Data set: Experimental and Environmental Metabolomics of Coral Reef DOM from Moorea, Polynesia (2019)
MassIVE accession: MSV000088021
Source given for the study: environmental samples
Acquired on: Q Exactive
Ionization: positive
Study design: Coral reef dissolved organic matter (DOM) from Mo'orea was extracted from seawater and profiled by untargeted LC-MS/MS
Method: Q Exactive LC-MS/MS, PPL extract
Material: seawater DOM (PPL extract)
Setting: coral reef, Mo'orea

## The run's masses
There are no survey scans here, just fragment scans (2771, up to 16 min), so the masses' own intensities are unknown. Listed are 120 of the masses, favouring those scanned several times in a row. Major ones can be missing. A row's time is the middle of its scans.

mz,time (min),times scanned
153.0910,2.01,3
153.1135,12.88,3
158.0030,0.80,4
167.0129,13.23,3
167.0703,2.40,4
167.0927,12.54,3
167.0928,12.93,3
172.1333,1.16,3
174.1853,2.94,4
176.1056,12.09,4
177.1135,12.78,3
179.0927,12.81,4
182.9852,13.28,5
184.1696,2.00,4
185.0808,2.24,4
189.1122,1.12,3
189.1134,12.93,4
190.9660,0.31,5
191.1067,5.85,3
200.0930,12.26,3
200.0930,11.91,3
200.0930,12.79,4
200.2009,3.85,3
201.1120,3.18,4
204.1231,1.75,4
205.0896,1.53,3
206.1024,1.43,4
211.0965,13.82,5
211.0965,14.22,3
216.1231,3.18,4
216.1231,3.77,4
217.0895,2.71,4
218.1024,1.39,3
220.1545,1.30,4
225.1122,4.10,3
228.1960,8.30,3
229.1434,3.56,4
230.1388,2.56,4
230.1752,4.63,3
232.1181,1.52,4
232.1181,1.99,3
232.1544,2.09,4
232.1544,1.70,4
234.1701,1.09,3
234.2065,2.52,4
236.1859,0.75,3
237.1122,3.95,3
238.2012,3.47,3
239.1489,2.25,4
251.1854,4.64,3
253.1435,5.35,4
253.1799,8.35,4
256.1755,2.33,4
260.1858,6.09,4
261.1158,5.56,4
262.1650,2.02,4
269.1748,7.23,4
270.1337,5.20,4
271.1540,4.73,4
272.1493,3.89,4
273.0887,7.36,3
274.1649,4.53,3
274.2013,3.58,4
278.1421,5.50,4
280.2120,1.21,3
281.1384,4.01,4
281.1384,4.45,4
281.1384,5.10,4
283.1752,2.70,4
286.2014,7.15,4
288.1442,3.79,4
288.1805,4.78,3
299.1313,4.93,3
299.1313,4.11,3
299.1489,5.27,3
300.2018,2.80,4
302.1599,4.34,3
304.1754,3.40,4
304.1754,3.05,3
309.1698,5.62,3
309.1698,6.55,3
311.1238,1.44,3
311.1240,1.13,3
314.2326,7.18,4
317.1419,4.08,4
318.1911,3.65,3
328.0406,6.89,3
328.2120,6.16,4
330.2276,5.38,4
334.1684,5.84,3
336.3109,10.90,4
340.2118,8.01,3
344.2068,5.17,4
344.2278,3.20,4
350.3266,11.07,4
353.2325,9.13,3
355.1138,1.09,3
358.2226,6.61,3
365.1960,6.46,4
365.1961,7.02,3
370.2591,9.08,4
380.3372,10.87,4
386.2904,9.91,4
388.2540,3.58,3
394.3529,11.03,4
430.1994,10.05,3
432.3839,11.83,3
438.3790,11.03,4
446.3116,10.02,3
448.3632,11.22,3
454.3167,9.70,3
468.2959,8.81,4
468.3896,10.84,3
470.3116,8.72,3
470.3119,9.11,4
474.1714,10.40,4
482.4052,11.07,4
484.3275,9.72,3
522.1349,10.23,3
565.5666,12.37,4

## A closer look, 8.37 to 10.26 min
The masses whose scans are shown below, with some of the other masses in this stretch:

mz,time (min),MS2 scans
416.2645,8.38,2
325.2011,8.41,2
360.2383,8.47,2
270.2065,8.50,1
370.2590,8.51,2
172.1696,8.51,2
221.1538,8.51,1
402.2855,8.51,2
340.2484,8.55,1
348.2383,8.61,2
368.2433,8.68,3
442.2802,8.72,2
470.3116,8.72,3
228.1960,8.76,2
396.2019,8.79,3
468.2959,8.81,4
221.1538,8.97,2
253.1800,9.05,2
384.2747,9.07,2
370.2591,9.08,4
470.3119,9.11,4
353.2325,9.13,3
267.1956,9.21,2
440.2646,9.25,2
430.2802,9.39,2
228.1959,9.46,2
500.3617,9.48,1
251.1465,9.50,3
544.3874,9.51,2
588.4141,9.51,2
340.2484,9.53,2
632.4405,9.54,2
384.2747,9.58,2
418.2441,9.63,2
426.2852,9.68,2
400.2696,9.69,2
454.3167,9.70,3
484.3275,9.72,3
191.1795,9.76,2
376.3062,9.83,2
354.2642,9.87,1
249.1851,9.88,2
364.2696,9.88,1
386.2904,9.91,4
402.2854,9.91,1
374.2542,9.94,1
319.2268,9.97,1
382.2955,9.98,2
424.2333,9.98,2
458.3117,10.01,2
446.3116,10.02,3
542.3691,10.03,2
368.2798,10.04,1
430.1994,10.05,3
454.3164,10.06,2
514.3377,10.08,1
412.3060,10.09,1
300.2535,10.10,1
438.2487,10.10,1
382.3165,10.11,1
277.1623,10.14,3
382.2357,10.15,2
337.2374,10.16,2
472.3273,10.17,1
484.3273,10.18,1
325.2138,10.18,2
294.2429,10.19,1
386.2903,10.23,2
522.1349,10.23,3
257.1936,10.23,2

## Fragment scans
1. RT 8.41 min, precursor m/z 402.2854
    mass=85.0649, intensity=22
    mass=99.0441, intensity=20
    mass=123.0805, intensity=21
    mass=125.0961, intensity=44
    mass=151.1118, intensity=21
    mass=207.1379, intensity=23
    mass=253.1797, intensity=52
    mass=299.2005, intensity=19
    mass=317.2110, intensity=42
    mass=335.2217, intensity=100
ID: Ion C21H40NO6+, likely [M+NH4]+ of C21H36O6; structure open.
Peaks: 335.2217 = C20H31O4+; 317.2110 = C20H29O3+; 299.2005 = C20H27O2+; 253.1797 = C15H25O3+ (C6H15NO3 lost); 207.1379 = C13H19O2+; 151.1118 = C10H15O+; 125.0961 = C8H13O+; 99.0441 = C5H7O2+; 85.0649 = C5H9O+

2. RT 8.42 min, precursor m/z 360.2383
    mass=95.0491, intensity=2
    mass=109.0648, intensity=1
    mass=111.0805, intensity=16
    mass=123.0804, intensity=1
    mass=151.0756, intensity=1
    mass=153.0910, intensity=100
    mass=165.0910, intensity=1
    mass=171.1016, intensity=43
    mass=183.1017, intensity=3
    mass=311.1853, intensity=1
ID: Ion formula probably C18H34NO6+.
Peaks: 171.1016 = C9H15O3+ (C9H19NO3 lost); 153.0910 = C9H13O2+; 111.0805 = C7H11O+

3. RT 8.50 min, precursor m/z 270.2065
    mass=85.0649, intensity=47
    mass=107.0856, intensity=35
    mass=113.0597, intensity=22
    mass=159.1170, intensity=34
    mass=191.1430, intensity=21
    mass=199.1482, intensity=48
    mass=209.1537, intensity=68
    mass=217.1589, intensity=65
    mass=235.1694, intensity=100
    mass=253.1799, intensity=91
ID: Ion C15H28NO3+, likely [M+NH4]+ of C15H24O3; structure open.
Peaks: 253.1799 = C15H25O3+ (NH3 lost); 235.1694 = C15H23O2+ (H2O + NH3 lost); 217.1589 = C15H21O+ (2 H2O + NH3 lost); 209.1537 = C13H21O2+ (C2H7NO lost); 199.1482 = C15H19+; 191.1430 = C13H19O+; 159.1170 = C12H15+; 113.0597 = C6H9O2+ (C9H19NO lost); 107.0856 = C8H11+ (C7H17NO3 lost); 85.0649 = C5H9O+ (C10H19NO2 lost)

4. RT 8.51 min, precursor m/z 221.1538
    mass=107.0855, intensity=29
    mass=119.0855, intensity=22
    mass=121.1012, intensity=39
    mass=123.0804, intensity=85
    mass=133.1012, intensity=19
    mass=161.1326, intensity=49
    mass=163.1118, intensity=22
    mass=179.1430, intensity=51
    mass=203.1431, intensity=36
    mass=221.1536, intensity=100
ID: Composition C14H21O2+; not identified further.
Peaks: 221.1536 = precursor; 203.1431 = C14H19O+ (H2O lost); 179.1430 = C12H19O+ (C2H2O lost); 163.1118 = C11H15O+ (C3H6O lost); 161.1326 = C12H17+ (C2H4O2 lost); 119.0855 = C9H11+ (C5H10O2 lost); 107.0855 = C8H11+ (C6H10O2 lost)

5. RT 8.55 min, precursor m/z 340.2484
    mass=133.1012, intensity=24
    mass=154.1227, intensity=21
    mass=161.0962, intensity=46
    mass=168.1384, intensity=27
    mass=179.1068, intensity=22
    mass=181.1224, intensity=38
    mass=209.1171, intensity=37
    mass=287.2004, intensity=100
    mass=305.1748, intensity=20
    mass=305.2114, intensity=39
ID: Composition C19H34NO4+; not identified further.
Peaks: 305.2114 = C19H29O3+ (H2O + NH3 lost); 287.2004 = C19H27O2+ (2 H2O + NH3 lost); 209.1171 = C12H17O3+ (C7H17NO lost); 181.1224 = C11H17O2+ (C8H17NO2 lost); 179.1068 = C11H15O2+ (C8H19NO2 lost); 168.1384 = C10H18NO+ (C9H16O3 lost); 161.0962 = C11H13O+; 154.1227 = C9H16NO+ (C10H18O3 lost)

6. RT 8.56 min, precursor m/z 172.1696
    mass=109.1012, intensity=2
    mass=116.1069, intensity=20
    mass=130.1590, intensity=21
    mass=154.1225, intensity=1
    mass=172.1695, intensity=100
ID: Ion C10H22NO+, likely [M+H]+ of C10H21NO; structure open. Class: Carboxylic acids and derivatives.
Candidates for C10H21NO [M+H]+, with the chance of each: 0.17 N,N-Dibutylacetamide, CCCCN(CCCC)C(C)=O; 0.83 none of these
Peaks: 172.1695 = precursor; 130.1590 = C8H20N+ (C2H2O lost); 116.1069 = C6H14NO+ (C4H8 lost); 109.1012 = C8H13+

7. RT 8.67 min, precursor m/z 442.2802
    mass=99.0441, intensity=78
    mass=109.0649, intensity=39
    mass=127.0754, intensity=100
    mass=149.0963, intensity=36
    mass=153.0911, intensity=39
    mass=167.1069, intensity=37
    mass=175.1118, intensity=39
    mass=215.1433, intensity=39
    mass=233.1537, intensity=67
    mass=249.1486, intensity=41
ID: Ion C23H40NO7+, likely [M+NH4]+ of C23H36O7; structure open.
Peaks: 249.1486 = C15H21O3+ (C8H19NO4 lost); 233.1537 = C15H21O2+; 215.1433 = C15H19O+; 175.1118 = C12H15O+; 167.1069 = C10H15O2+; 153.0911 = C9H13O2+; 127.0754 = C7H11O2+; 109.0649 = C7H9O+; 99.0441 = C5H7O2+

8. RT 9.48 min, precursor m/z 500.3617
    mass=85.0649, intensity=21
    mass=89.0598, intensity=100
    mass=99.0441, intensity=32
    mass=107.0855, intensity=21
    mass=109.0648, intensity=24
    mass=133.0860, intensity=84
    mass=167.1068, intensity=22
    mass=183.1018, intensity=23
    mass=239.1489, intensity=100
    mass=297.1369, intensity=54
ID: Fragments with one fitting formula: 167.1068 C10H15O2+, 109.0648 C7H9O+, 107.0855 C8H11+, 99.0441 C5H7O2+, 89.0598 C4H9O2+, 85.0649 C5H9O+. Possible markers: 89.0598 (polyethylene glycol unit). Formula: undetermined. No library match.

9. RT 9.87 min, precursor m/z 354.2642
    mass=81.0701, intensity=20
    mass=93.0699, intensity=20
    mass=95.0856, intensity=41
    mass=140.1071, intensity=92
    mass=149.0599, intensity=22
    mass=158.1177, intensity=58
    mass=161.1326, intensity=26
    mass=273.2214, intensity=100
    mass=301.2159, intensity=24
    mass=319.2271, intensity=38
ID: Composition C20H36NO4+; not identified further.
Peaks: 319.2271 = C20H31O3+ (H2O + NH3 lost); 301.2159 = C20H29O2+ (2 H2O + NH3 lost); 273.2214 = C19H29O+; 161.1326 = C12H17+ (C8H19NO4 lost); 158.1177 = C8H16NO2+ (C12H20O2 lost); 149.0599 = C9H9O2+; 95.0856 = C7H11+; 93.0699 = C7H9+; 81.0701 = C6H9+

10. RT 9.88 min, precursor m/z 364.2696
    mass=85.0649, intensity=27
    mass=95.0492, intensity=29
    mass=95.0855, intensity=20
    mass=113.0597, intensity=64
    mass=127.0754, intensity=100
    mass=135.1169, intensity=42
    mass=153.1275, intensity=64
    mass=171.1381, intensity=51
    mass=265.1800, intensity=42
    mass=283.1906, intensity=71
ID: Ion C18H38NO6+, likely [M+NH4]+ of C18H34O6; structure open.
Peaks: 283.1906 = C16H27O4+; 265.1800 = C16H25O3+; 171.1381 = C10H19O2+ (C8H19NO4 lost); 153.1275 = C10H17O+; 135.1169 = C10H15+; 127.0754 = C7H11O2+; 113.0597 = C6H9O2+; 95.0855 = C7H11+; 95.0492 = C6H7O+; 85.0649 = C5H9O+

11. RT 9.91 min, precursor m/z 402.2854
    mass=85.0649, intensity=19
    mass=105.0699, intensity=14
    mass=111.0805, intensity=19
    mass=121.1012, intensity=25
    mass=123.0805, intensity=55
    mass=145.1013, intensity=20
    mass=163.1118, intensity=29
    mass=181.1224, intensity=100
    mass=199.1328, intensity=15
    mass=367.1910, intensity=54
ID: Ion C21H40NO6+, likely [M+NH4]+ of C21H36O6; structure open.
Peaks: 199.1328 = C11H19O3+; 181.1224 = C11H17O2+; 163.1118 = C11H15O+; 111.0805 = C7H11O+; 105.0699 = C8H9+; 85.0649 = C5H9O+

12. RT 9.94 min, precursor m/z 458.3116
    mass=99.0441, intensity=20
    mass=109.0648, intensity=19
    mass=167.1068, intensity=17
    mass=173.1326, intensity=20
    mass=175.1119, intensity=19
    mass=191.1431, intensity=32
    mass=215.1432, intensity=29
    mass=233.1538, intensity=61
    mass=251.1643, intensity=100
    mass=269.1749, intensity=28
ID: Ion C24H44NO7+, likely [M+NH4]+ of C24H40O7; structure open. Class: Prenol lipids.
Peaks: 269.1749 = C15H25O4+ (C9H19NO3 lost); 251.1643 = C15H23O3+; 233.1538 = C15H21O2+; 215.1432 = C15H19O+; 191.1431 = C13H19O+; 175.1119 = C12H15O+; 173.1326 = C13H17+; 167.1068 = C10H15O2+; 109.0648 = C7H9O+; 99.0441 = C5H7O2+

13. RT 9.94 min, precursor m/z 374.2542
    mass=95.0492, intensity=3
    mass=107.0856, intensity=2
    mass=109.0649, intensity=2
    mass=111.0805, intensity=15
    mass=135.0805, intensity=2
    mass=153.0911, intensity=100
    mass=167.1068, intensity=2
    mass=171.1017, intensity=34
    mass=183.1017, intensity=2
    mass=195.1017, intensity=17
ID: Ion C19H36NO6+, likely [M+NH4]+ of C19H32O6; structure open.
Peaks: 195.1017 = C11H15O3+; 171.1017 = C9H15O3+; 153.0911 = C9H13O2+; 111.0805 = C7H11O+

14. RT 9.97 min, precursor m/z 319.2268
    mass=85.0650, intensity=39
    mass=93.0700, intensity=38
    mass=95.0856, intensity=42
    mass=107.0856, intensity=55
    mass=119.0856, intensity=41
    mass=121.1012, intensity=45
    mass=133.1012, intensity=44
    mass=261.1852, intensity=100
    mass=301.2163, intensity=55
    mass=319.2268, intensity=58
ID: Composition C20H31O3+; not identified further.
Peaks: 319.2268 = precursor; 301.2163 = C20H29O2+ (H2O lost); 261.1852 = C17H25O2+ (C3H6O lost); 119.0856 = C9H11+; 107.0856 = C8H11+; 95.0856 = C7H11+; 93.0700 = C7H9+; 85.0650 = C5H9O+

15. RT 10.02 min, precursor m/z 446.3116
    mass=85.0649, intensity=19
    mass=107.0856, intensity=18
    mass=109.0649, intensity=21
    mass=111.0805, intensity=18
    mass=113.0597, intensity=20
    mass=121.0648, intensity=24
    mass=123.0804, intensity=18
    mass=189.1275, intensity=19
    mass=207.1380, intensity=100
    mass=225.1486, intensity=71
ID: Ion C23H44NO7+, likely [M+NH4]+ of C23H40O7; structure open.
Peaks: 225.1486 = C13H21O3+; 207.1380 = C13H19O2+; 189.1275 = C13H17O+; 121.0648 = C8H9O+; 113.0597 = C6H9O2+; 111.0805 = C7H11O+; 109.0649 = C7H9O+; 107.0856 = C8H11+; 85.0649 = C5H9O+

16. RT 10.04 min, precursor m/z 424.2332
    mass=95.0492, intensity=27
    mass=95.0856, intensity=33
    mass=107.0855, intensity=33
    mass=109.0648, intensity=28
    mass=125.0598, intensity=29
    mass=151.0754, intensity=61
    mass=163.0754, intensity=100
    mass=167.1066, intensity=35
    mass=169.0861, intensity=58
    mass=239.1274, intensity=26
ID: Ion C22H34NO7+, likely [M+NH4]+ of C22H30O7; structure open.
Peaks: 239.1274 = C13H19O4+ (C9H15NO3 lost); 169.0861 = C9H13O3+; 167.1066 = C10H15O2+; 163.0754 = C10H11O2+; 151.0754 = C9H11O2+; 125.0598 = C7H9O2+; 109.0648 = C7H9O+; 107.0855 = C8H11+; 95.0856 = C7H11+; 95.0492 = C6H7O+

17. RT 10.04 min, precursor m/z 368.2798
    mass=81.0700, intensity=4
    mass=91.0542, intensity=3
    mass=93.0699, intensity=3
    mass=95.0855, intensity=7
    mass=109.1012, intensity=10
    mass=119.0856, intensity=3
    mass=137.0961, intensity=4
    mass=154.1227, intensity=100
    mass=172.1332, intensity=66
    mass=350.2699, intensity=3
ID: Composition C21H38NO4+; not identified further.
Peaks: 172.1332 = C9H18NO2+ (C12H20O2 lost); 154.1227 = C9H16NO+; 109.1012 = C8H13+; 95.0855 = C7H11+

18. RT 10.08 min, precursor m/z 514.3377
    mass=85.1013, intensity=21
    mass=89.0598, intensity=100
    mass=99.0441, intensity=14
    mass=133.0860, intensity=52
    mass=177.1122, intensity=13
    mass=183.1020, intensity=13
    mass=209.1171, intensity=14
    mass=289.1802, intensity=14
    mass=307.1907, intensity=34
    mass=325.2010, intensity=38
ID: Ion C27H48NO8+, likely [M+NH4]+ of C27H44O8; structure open.
Peaks: 325.2010 = C18H29O5+ (C9H19NO3 lost); 307.1907 = C18H27O4+; 209.1171 = C12H17O3+; 183.1020 = C10H15O3+; 99.0441 = C5H7O2+; 85.1013 = C6H13+

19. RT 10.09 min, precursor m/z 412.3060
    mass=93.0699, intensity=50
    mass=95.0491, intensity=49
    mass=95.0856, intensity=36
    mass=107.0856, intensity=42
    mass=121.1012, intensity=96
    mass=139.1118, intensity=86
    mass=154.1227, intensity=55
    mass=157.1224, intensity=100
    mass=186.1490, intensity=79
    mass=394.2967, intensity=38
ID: Composition C23H42NO5+; not identified further.
Peaks: 186.1490 = C10H20NO2+; 157.1224 = C9H17O2+; 154.1227 = C9H16NO+; 139.1118 = C9H15O+; 107.0856 = C8H11+; 95.0856 = C7H11+; 95.0491 = C6H7O+; 93.0699 = C7H9+

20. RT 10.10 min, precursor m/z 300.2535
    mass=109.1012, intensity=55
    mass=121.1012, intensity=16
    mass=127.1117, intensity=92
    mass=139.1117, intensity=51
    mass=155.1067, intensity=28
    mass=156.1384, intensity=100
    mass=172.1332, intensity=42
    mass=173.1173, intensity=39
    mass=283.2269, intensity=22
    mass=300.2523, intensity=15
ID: Composition C17H34NO3+; not identified further.
Peaks: 300.2523 = precursor; 283.2269 = C17H31O3+ (NH3 lost); 173.1173 = C9H17O3+ (C8H17N lost); 172.1332 = C9H18NO2+ (C8H16O lost); 156.1384 = C9H18NO+ (C8H16O2 lost); 155.1067 = C9H15O2+ (C8H19NO lost); 139.1117 = C9H15O+ (C8H19NO2 lost); 127.1117 = C8H15O+ (C9H19NO2 lost); 109.1012 = C8H13+ (C9H21NO3 lost)

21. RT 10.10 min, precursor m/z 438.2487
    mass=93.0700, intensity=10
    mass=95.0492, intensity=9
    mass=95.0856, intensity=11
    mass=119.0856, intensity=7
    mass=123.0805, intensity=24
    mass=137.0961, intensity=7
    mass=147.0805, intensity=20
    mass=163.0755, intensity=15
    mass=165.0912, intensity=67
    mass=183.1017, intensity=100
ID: Composition C23H36NO7+; not identified further.
Peaks: 183.1017 = C10H15O3+; 165.0912 = C10H13O2+; 163.0755 = C10H11O2+; 147.0805 = C10H11O+; 137.0961 = C9H13O+; 119.0856 = C9H11+; 95.0856 = C7H11+; 95.0492 = C6H7O+; 93.0700 = C7H9+

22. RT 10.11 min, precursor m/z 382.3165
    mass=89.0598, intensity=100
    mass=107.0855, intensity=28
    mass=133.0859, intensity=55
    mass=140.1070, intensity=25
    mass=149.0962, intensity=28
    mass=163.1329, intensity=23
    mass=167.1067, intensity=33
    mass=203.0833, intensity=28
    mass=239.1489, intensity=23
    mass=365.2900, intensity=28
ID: Composition C19H44NO6+; not identified further. Class: Organooxygen compounds.
Peaks: 365.2900 = C19H41O6+ (NH3 lost); 239.1489 = C10H23O6+ (C9H21N lost); 167.1067 = C10H15O2+; 163.1329 = C8H19O3+; 107.0855 = C8H11+; 89.0598 = C4H9O2+

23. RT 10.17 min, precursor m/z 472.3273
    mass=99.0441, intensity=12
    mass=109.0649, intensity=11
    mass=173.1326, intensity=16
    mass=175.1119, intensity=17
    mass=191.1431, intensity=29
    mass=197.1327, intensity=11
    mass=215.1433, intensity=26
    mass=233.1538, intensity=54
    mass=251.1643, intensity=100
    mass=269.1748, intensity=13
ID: Ion C25H46NO7+, likely [M+NH4]+ of C25H42O7; structure open.
Peaks: 269.1748 = C15H25O4+; 251.1643 = C15H23O3+; 233.1538 = C15H21O2+; 215.1433 = C15H19O+; 197.1327 = C15H17+; 191.1431 = C13H19O+; 175.1119 = C12H15O+; 173.1326 = C13H17+; 109.0649 = C7H9O+; 99.0441 = C5H7O2+

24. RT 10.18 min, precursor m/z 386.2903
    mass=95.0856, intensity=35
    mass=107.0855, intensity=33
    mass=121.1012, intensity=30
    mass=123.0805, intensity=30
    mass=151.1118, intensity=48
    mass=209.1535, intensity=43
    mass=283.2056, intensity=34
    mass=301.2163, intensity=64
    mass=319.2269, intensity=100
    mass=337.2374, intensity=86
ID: Composition C21H40NO5+; not identified further.
Peaks: 337.2374 = C20H33O4+; 319.2269 = C20H31O3+; 301.2163 = C20H29O2+; 283.2056 = C20H27O+; 209.1535 = C13H21O2+ (C8H19NO3 lost); 151.1118 = C10H15O+; 107.0855 = C8H11+; 95.0856 = C7H11+

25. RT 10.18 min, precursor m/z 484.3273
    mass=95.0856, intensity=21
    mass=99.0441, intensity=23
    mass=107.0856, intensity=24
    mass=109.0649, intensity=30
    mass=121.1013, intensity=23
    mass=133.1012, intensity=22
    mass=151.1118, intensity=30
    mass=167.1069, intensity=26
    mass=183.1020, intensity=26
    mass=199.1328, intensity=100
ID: Ion C26H46NO7+, likely [M+NH4]+ of C26H42O7; structure open.
Peaks: 199.1328 = C11H19O3+; 183.1020 = C10H15O3+; 167.1069 = C10H15O2+; 151.1118 = C10H15O+; 109.0649 = C7H9O+; 107.0856 = C8H11+; 99.0441 = C5H7O2+; 95.0856 = C7H11+

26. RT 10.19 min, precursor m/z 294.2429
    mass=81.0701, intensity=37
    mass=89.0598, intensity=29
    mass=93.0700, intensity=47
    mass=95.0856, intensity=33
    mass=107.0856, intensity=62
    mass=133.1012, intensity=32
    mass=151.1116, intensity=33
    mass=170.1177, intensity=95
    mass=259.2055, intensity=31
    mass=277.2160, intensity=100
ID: Composition C18H32NO2+; not identified further.
Peaks: 277.2160 = C18H29O2+ (NH3 lost); 259.2055 = C18H27O+ (H2O + NH3 lost); 170.1177 = C9H16NO2+ (C9H16 lost); 151.1116 = C10H15O+ (C8H17NO lost); 107.0856 = C8H11+ (C10H21NO2 lost); 95.0856 = C7H11+ (C11H21NO2 lost); 93.0700 = C7H9+; 81.0701 = C6H9+

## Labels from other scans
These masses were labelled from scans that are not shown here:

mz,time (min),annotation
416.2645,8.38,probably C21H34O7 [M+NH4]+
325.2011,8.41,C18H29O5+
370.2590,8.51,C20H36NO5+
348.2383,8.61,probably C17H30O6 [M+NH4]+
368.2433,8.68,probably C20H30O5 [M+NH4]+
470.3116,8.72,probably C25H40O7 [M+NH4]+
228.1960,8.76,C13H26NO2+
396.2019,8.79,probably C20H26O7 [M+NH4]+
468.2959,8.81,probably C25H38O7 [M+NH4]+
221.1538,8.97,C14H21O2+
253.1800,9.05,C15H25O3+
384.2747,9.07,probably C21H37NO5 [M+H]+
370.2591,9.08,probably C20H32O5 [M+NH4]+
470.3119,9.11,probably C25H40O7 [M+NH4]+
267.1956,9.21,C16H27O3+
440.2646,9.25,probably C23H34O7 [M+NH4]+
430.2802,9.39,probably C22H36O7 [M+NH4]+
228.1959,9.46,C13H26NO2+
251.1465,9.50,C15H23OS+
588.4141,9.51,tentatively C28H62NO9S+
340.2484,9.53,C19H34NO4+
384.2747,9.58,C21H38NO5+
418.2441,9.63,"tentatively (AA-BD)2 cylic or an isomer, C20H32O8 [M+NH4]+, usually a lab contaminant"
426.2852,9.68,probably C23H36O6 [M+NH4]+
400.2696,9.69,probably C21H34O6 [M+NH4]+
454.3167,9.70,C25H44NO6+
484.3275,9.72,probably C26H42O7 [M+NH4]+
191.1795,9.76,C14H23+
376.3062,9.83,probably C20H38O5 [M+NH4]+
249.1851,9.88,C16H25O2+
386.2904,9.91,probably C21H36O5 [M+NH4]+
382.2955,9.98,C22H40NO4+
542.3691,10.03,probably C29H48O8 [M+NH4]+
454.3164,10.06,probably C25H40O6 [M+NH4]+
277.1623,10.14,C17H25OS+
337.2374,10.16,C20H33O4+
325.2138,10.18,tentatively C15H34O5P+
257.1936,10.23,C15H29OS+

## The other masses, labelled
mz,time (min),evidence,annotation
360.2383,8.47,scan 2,tentatively C18H34NO6+
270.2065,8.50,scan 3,probably C15H24O3 [M+NH4]+
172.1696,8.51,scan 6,probably C10H21NO [M+H]+
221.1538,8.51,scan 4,C14H21O2+
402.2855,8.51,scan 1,probably C21H36O6 [M+NH4]+
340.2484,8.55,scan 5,C19H34NO4+
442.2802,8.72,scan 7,probably C23H36O7 [M+NH4]+
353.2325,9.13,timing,probably [M+H]+ of the molecule that gives 370.2591 (C20H32O5)
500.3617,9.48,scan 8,unknown
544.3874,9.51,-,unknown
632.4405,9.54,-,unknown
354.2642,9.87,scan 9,C20H36NO4+
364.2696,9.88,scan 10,probably C18H34O6 [M+NH4]+
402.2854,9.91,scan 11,probably C21H36O6 [M+NH4]+
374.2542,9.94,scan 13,probably C19H32O6 [M+NH4]+
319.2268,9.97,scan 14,C20H31O3+
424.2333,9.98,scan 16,probably C22H30O7 [M+NH4]+
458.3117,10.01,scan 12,probably C24H40O7 [M+NH4]+
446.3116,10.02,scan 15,probably C23H40O7 [M+NH4]+
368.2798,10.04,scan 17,C21H38NO4+
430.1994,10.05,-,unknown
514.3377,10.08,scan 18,probably C27H44O8 [M+NH4]+
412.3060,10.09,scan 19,C23H42NO5+
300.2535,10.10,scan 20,C17H34NO3+
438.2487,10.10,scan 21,C23H36NO7+
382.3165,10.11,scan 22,C19H44NO6+
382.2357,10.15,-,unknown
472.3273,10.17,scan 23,probably C25H42O7 [M+NH4]+
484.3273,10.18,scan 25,probably C26H42O7 [M+NH4]+
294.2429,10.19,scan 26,C18H32NO2+
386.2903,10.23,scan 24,C21H40NO5+
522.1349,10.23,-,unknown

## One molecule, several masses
- At 9.08 min, 2 masses probably come from one molecule, C20H32O5: 370.2591 [M+NH4]+ and 353.2325 [M+H]+.